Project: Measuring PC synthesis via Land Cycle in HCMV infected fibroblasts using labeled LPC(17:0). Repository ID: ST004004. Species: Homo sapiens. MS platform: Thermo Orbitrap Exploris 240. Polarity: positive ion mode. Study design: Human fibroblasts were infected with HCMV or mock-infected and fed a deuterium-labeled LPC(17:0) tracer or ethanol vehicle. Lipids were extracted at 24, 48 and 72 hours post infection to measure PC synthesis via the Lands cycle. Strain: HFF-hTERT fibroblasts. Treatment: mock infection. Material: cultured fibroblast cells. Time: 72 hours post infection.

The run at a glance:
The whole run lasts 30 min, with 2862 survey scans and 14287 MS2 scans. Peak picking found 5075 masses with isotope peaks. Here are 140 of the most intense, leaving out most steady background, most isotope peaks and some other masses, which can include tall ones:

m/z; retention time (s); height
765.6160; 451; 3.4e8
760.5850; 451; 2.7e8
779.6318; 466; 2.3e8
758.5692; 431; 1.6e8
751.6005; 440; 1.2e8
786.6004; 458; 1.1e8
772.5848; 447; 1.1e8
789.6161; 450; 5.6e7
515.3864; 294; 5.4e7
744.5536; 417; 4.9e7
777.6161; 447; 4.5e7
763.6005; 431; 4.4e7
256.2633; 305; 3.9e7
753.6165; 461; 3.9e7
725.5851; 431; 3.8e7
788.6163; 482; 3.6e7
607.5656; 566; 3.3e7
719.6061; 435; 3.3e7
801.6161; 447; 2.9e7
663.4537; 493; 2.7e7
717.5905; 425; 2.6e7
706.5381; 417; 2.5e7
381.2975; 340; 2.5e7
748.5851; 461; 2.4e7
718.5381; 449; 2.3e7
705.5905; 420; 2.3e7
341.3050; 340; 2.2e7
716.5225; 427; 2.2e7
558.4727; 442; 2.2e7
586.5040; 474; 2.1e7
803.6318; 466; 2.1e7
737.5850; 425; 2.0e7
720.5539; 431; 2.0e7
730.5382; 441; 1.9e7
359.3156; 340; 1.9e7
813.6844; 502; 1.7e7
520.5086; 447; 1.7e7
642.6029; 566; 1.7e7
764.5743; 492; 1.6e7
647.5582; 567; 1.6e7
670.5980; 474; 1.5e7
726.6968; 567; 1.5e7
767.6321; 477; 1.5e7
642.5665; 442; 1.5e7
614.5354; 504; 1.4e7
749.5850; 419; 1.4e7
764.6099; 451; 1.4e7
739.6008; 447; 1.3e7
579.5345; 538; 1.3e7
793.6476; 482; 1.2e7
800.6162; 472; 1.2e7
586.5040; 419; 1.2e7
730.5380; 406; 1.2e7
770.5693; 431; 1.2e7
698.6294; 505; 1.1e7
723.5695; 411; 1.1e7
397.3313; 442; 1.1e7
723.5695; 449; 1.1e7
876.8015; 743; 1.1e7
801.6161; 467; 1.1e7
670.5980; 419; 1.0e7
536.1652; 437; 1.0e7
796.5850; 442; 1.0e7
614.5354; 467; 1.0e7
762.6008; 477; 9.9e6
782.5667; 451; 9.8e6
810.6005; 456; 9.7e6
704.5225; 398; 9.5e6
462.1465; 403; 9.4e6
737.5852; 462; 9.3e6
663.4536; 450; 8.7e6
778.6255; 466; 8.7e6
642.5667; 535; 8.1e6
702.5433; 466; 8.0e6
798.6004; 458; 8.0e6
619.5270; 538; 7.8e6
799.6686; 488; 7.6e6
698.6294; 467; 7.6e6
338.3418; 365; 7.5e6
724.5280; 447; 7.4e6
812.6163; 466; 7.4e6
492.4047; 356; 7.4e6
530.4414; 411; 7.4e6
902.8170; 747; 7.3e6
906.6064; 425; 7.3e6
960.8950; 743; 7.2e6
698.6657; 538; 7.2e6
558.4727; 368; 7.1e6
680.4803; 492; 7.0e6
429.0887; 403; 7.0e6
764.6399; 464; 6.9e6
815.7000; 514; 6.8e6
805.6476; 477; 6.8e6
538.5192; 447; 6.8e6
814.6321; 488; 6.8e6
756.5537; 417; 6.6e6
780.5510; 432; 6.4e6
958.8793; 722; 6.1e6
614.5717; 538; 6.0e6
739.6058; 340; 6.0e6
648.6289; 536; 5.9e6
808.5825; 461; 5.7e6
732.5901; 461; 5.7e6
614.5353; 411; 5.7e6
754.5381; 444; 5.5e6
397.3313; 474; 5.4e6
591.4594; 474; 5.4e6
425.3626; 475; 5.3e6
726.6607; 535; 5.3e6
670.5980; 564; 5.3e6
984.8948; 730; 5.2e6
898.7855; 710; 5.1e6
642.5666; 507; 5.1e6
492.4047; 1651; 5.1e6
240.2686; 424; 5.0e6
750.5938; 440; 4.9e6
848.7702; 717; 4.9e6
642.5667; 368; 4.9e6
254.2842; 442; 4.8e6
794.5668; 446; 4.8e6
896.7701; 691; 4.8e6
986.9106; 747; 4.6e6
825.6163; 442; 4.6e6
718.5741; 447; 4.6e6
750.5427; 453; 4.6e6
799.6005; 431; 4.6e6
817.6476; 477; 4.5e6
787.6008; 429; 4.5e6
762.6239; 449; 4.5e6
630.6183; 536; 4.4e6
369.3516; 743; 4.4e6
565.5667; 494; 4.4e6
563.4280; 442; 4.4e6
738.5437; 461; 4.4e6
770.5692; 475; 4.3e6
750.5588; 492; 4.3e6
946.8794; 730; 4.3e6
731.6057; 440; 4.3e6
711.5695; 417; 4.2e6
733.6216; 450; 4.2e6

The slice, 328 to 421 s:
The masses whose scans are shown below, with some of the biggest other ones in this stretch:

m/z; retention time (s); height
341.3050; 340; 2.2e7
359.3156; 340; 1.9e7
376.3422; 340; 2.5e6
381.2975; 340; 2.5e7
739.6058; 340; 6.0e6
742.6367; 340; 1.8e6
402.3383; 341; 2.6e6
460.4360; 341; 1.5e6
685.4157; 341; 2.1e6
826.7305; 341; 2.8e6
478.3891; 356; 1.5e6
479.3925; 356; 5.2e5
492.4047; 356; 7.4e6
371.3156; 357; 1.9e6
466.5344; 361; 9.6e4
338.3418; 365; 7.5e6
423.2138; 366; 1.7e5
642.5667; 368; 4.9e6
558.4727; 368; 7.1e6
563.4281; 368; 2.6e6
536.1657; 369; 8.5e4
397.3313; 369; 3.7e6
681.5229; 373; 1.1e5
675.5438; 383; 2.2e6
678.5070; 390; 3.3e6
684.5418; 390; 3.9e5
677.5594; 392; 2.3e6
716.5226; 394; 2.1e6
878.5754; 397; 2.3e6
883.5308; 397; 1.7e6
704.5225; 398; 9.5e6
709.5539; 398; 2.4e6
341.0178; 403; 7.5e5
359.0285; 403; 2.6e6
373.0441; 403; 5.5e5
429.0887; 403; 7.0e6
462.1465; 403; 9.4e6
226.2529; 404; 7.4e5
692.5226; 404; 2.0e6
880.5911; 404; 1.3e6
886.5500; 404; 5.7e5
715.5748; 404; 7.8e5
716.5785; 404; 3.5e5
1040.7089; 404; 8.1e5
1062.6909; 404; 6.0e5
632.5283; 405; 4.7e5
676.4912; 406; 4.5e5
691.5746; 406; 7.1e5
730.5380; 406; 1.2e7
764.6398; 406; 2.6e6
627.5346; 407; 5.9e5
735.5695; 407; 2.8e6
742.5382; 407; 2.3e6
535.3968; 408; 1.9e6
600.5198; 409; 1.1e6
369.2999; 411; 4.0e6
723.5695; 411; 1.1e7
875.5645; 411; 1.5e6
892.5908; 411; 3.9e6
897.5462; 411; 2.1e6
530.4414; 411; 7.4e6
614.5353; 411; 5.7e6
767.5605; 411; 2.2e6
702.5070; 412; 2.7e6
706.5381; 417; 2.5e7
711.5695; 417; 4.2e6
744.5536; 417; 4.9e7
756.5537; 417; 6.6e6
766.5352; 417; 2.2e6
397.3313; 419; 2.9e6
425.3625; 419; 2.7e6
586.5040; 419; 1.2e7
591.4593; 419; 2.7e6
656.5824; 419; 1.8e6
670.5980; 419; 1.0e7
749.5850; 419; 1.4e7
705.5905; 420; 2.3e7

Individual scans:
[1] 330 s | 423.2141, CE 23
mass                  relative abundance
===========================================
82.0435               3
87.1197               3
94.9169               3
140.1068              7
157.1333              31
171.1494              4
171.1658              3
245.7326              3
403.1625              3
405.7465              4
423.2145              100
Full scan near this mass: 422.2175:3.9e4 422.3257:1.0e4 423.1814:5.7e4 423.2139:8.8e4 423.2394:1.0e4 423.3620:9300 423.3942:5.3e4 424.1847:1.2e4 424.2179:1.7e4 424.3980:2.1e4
Not annotated. The spectrum may be mixed.

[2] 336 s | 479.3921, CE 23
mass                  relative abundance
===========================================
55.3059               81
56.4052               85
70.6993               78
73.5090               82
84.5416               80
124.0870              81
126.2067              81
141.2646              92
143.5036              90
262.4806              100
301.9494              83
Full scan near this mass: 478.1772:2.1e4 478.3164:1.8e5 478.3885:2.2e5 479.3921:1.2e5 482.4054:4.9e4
Tentative composition C29H52NO4+. The selected precursor is its M+1 isotope peak.

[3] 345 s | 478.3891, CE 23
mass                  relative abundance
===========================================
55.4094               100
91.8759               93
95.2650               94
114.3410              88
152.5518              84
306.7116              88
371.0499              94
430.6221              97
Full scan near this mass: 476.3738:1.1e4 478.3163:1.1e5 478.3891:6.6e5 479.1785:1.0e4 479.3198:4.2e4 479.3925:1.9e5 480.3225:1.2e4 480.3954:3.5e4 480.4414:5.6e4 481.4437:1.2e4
Tentative composition C29H52NO4+. Some main peaks are unassigned, so the spectrum may be mixed.

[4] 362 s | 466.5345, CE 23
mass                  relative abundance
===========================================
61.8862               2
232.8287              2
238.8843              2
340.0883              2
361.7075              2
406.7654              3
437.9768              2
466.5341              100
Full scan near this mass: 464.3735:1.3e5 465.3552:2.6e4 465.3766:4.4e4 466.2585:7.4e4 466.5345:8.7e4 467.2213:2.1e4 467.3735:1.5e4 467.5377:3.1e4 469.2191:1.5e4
Likely inorganic or metal-containing ion. Estimated probability 0.65. The spectrum may be mixed.

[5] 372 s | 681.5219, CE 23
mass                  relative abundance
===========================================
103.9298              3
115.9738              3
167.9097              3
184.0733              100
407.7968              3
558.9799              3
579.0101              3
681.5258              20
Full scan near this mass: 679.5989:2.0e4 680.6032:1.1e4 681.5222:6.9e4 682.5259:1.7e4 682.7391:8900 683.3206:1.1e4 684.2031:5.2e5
Candidate ion formulas, none certain: C40H74O6P+ 0.34.

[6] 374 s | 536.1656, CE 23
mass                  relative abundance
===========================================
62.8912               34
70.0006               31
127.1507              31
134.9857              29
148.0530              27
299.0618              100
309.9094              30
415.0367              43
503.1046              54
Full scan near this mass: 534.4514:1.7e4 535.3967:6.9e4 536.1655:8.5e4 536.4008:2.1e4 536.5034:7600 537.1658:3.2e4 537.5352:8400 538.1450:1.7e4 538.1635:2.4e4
Likely siloxane background ion. A better scan would help confirm this. Estimated probability 0.93.

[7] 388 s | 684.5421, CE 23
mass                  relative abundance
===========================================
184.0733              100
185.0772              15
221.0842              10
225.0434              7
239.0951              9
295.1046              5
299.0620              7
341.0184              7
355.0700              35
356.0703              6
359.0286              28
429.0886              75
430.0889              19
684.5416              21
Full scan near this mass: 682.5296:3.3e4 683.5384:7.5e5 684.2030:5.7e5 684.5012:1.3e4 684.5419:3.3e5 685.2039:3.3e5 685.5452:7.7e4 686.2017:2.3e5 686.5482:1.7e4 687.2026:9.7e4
Likely siloxane background ion. Estimated probability 0.95. The spectrum may be mixed.

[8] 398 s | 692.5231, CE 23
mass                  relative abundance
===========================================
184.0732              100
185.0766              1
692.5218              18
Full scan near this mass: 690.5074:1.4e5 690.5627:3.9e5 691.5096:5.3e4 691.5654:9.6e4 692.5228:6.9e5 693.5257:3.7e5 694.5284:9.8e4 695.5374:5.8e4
C37H75NO8P+; most likely C37H74NO8P as [M+H]+. No structure assigned. Estimated probability 0.99.
Annotated peaks: 184.0732 = C5H15NO4P+; 692.5218 = C37H75NO8P+ precursor

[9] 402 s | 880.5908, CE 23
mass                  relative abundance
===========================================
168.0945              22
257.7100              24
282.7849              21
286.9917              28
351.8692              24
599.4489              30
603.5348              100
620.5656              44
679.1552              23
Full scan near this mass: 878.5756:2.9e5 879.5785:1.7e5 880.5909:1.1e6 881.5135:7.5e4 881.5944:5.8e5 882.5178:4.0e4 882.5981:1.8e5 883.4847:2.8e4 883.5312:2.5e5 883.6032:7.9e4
phosphatidylinositol; PI 36:2; C45H83O13P; [M+NH4]+.
Annotated peaks: 286.9917 = C9H5NO10+•; 603.5348 = C39H71O4+

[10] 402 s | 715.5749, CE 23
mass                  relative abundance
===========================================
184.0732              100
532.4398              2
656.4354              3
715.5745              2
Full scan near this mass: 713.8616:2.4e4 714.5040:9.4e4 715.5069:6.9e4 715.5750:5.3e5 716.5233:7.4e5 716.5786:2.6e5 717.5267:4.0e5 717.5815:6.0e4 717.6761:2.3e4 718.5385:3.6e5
Probably SM 35:2;O2, C40H79N2O6P, as [M+H]+. Estimated probability 0.83.
Annotated peaks: 184.0732 = C5H15NO4P+; 715.5745 = C40H80N2O6P+ precursor

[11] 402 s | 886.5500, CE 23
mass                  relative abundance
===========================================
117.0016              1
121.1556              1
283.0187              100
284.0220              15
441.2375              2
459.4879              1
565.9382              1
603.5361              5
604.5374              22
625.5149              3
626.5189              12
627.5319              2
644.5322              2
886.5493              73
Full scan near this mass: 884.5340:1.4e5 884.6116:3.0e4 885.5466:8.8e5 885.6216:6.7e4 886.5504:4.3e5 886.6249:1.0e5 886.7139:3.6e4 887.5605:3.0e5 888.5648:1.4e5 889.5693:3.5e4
Probably PI 36:2, C45H83O13P, as [M+Na]+. The selected precursor is its M+1 isotope peak. Estimated probability 0.88.

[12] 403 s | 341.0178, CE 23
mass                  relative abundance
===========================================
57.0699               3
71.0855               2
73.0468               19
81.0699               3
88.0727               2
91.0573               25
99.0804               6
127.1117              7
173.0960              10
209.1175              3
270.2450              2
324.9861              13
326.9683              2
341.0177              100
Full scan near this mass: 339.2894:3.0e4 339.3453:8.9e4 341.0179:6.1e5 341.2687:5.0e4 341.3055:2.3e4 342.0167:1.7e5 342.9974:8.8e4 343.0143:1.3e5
Unassigned.

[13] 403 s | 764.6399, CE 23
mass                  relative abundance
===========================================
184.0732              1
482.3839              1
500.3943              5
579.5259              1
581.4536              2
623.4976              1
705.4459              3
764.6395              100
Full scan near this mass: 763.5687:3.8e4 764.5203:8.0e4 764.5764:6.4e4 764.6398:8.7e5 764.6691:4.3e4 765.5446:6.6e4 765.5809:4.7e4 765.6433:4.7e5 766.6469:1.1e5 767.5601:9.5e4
Tentative composition C46H86NO7+. The call may need more than this one scan. Estimated probability 0.75.
Annotated peaks: 482.3839 = C28H52NO5+; 500.3943 = C28H54NO6+; 764.6395 = C46H86NO7+ precursor

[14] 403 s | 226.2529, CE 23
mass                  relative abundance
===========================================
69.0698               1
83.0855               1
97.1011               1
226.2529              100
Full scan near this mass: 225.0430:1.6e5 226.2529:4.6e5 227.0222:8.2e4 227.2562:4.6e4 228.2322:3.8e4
Composition C15H32N+; not identified further. Estimated probability 1.00.
Annotated peaks: 69.0698 = C5H9+; 83.0855 = C6H11+; 97.1011 = C7H13+; 226.2529 = C15H32N+ precursor

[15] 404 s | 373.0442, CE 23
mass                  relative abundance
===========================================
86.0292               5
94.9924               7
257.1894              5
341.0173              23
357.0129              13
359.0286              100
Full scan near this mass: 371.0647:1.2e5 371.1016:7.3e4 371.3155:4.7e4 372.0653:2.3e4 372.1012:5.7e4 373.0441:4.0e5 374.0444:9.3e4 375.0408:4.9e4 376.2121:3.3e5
Likely siloxane background ion. Estimated probability 0.95.

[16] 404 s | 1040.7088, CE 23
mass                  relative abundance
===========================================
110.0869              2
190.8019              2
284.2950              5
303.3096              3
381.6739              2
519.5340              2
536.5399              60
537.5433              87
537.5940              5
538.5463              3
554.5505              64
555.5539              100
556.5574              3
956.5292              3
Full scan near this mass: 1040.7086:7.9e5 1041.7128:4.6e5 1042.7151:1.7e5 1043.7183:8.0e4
Composition C53H102NO18+; not identified further. Some main peaks are unassigned, so the spectrum may be mixed.

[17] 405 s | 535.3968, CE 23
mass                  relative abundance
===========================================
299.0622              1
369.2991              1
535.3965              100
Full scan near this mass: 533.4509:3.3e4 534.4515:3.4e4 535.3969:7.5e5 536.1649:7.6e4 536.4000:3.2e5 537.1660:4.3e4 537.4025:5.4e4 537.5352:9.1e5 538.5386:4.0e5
Tentative composition C30H56NaO6+. This ion alone may not settle the call.

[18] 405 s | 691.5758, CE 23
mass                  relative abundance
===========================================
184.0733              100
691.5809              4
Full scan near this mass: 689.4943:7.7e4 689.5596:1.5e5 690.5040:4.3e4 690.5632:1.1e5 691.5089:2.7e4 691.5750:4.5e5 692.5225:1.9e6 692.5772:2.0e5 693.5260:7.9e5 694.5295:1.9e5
C38H80N2O6P+; most likely C38H79N2O6P as [M+H]+. No structure assigned. Estimated probability 0.88. Likely class: Sphingolipids. A better scan would help confirm this.
Annotated peaks: 184.0733 = C5H15NO4P+; 691.5809 = C38H80N2O6P+ precursor

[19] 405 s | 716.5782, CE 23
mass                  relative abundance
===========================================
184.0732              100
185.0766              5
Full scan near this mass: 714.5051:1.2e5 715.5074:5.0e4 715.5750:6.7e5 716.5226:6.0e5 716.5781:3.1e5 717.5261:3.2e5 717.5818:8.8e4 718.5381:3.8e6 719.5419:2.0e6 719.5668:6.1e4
Probably SM 35:2;O2, C40H79N2O6P, as [M+H]+. The selected precursor is its M+1 isotope peak. Estimated probability 0.78. The spectrum may be mixed.

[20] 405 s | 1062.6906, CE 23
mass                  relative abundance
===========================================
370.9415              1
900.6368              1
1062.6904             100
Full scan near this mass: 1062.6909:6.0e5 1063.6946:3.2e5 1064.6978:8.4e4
Composition C53H101NNaO18+; not identified further. This ion alone may not settle the call.

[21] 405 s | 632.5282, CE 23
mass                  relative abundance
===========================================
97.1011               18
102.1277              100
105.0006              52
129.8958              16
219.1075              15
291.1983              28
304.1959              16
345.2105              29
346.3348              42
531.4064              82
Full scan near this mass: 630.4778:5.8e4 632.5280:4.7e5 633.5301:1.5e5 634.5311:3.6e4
Candidate ion formulas, none certain: C36H74NO5S+ 0.09.

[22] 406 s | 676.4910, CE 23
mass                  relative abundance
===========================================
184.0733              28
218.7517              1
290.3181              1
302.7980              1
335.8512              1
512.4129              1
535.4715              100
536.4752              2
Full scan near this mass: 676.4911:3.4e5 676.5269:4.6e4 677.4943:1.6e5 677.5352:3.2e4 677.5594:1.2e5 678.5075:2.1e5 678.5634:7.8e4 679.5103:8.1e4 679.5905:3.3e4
Composition C36H71NO8P+; not identified further. Estimated probability 0.99.
Annotated peaks: 184.0733 = C5H15NO4P+; 535.4715 = C34H63O4+

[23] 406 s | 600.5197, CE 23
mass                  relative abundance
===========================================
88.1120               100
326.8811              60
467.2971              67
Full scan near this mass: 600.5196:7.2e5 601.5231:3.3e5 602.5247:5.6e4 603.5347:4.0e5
Tentative composition C35H70NO6+. A better scan would help confirm this.

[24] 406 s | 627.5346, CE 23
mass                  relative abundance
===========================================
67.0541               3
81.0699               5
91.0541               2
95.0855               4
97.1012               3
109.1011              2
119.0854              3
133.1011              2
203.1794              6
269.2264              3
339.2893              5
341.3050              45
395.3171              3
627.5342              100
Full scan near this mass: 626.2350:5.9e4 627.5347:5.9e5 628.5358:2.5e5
Tentative composition C41H71O4+. Estimated probability 0.62.
Annotated peaks: 67.0541 = C5H7+; 81.0699 = C6H9+; 91.0541 = C7H7+; 95.0855 = C7H11+; 97.1012 = C7H13+; 109.1011 = C8H13+; 119.0854 = C9H11+; 133.1011 = C10H13+; 203.1794 = C15H23+; 269.2264 = C20H29+; 339.2893 = C21H39O3+; 341.3050 = C21H41O3+; 627.5342 = C41H71O4+ precursor

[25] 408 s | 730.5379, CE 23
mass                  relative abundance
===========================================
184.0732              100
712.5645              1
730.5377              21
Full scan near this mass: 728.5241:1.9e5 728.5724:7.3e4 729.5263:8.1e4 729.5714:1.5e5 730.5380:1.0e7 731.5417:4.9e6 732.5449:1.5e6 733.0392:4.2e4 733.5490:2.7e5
C40H77NO8P+; most likely C40H76NO8P as [M+H]+. No structure assigned. Estimated probability 0.90.
Annotated peaks: 184.0732 = C5H15NO4P+; 730.5377 = C40H77NO8P+ precursor

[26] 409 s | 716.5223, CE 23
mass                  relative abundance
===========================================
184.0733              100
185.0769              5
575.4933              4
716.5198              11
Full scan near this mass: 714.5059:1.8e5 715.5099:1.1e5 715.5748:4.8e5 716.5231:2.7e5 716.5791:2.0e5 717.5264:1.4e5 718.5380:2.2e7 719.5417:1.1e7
Tentative composition C39H75NO8P+.
Annotated peaks: 184.0733 = C5H15NO4P+; 716.5198 = C39H75NO8P+ precursor

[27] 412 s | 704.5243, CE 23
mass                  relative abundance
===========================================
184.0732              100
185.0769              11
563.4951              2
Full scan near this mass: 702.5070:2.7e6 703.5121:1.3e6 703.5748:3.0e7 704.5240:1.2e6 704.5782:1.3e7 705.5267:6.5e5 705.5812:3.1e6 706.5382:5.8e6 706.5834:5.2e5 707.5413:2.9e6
C38H75NO8P+; most likely C38H74NO8P as [M+H]+. No structure assigned. Estimated probability 0.96. The spectrum may be mixed.
Annotated peaks: 184.0732 = C5H15NO4P+

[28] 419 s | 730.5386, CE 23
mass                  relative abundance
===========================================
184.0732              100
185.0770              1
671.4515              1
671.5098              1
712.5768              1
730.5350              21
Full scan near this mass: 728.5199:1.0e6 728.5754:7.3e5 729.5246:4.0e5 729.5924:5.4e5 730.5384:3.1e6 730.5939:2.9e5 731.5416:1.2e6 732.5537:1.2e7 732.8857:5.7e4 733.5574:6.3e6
Level 3: PC 32:2 | C40H76NO8P | [M+H]+.
Annotated peaks: 184.0732 = C5H15NO4P+; 730.5350 = C40H77NO8P+ precursor

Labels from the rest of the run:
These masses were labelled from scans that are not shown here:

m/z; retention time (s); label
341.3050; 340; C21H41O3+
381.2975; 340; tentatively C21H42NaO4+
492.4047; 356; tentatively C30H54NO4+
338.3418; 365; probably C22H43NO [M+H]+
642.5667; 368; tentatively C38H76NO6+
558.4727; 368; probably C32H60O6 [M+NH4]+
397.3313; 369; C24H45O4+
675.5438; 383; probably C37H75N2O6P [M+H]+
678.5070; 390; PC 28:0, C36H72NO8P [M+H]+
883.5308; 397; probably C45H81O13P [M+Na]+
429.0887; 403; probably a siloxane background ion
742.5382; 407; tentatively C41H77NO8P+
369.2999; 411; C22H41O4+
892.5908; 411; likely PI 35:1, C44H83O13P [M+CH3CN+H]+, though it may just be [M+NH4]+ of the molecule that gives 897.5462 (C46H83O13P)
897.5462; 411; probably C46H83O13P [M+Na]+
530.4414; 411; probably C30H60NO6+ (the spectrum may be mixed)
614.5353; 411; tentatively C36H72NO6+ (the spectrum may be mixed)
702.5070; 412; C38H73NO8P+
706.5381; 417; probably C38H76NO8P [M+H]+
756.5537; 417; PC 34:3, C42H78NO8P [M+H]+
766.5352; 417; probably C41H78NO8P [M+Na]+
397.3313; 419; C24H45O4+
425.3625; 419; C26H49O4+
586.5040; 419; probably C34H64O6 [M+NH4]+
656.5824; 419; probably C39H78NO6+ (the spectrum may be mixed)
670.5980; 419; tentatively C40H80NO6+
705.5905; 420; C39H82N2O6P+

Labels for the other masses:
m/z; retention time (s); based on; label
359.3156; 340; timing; probably [M+H]+ of the molecule that gives 381.2975 (tentatively C21H42O4)
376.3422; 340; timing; probably [M+NH4]+ of the molecule that gives 381.2975 (tentatively C21H42O4)
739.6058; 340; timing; probably [2M+Na]+ of the molecule that gives 381.2975 (tentatively C21H42O4)
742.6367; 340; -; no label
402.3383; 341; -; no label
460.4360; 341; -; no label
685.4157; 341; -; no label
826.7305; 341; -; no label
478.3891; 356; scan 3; tentatively C29H52NO4+ (the spectrum may be mixed)
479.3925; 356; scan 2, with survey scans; probably an isotope peak of 478.3891
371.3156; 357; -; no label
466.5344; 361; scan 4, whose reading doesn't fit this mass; no label
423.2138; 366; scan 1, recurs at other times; no label (perhaps background, or a peak's tail)
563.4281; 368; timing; probably [M+Na]+ of the molecule that gives 558.4727 (C32H60O6)
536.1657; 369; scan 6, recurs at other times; probably a siloxane background ion (perhaps background, or a peak's tail)
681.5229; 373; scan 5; no label
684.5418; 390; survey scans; probably an isotope peak of 683.5385
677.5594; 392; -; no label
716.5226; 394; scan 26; tentatively C39H75NO8P+
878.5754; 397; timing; probably [M+NH4]+ of the molecule that gives 883.5308 (C45H81O13P)
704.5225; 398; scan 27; probably C38H74NO8P [M+H]+ (the spectrum may be mixed)
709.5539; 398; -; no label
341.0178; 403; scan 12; no label
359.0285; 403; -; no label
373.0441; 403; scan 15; probably a siloxane background ion
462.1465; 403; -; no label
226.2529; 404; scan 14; C15H32N+
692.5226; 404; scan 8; probably C37H74NO8P [M+H]+
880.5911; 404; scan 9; PI 36:2, C45H83O13P [M+NH4]+
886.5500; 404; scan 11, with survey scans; probably an isotope peak of 885.5463
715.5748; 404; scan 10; likely SM 35:2;O2, C40H79N2O6P [M+H]+
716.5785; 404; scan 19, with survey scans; probably an isotope peak of 715.5748
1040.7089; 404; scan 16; probably C53H102NO18+ (the spectrum may be mixed)
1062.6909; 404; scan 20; probably C53H101NNaO18+
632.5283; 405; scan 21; no label
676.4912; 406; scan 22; C36H71NO8P+
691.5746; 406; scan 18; probably C38H79N2O6P [M+H]+
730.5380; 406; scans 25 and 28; PC 32:2, C40H76NO8P [M+H]+
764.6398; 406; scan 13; tentatively C46H86NO7+
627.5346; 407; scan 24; tentatively C41H71O4+
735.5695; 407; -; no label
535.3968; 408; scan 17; tentatively C30H56NaO6+
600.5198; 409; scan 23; tentatively C35H70NO6+
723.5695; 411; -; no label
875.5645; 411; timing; probably [M+H]+ of the molecule that gives 897.5462 (C46H83O13P)
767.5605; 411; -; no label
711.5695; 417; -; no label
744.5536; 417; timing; probably [M+H]+ of the molecule that gives 766.5352 (C41H78NO8P)
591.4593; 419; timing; probably [M+Na]+ of the molecule that gives 586.5040 (C34H64O6)
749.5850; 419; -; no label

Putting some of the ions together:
- At 340 s, 4 masses probably come from one molecule, C21H42O4: 381.2975 [M+Na]+, 359.3156 [M+H]+, 376.3422 [M+NH4]+ and 739.6058 [2M+Na]+.
- At 368 s, 2 masses probably come from one molecule, C32H60O6: 558.4727 [M+NH4]+ and 563.4281 [M+Na]+.
- At 397 s, 2 masses probably come from one molecule, C45H81O13P: 883.5308 [M+Na]+ and 878.5754 [M+NH4]+.
- At 411 s, 2 masses probably come from one molecule, C46H83O13P: 897.5462 [M+Na]+ and 875.5645 [M+H]+.
- At 417 s, 2 masses probably come from one molecule, C41H78NO8P: 766.5352 [M+Na]+ and 744.5536 [M+H]+.
- At 419 s, 2 masses probably come from one molecule, C34H64O6: 586.5040 [M+NH4]+ and 591.4593 [M+Na]+.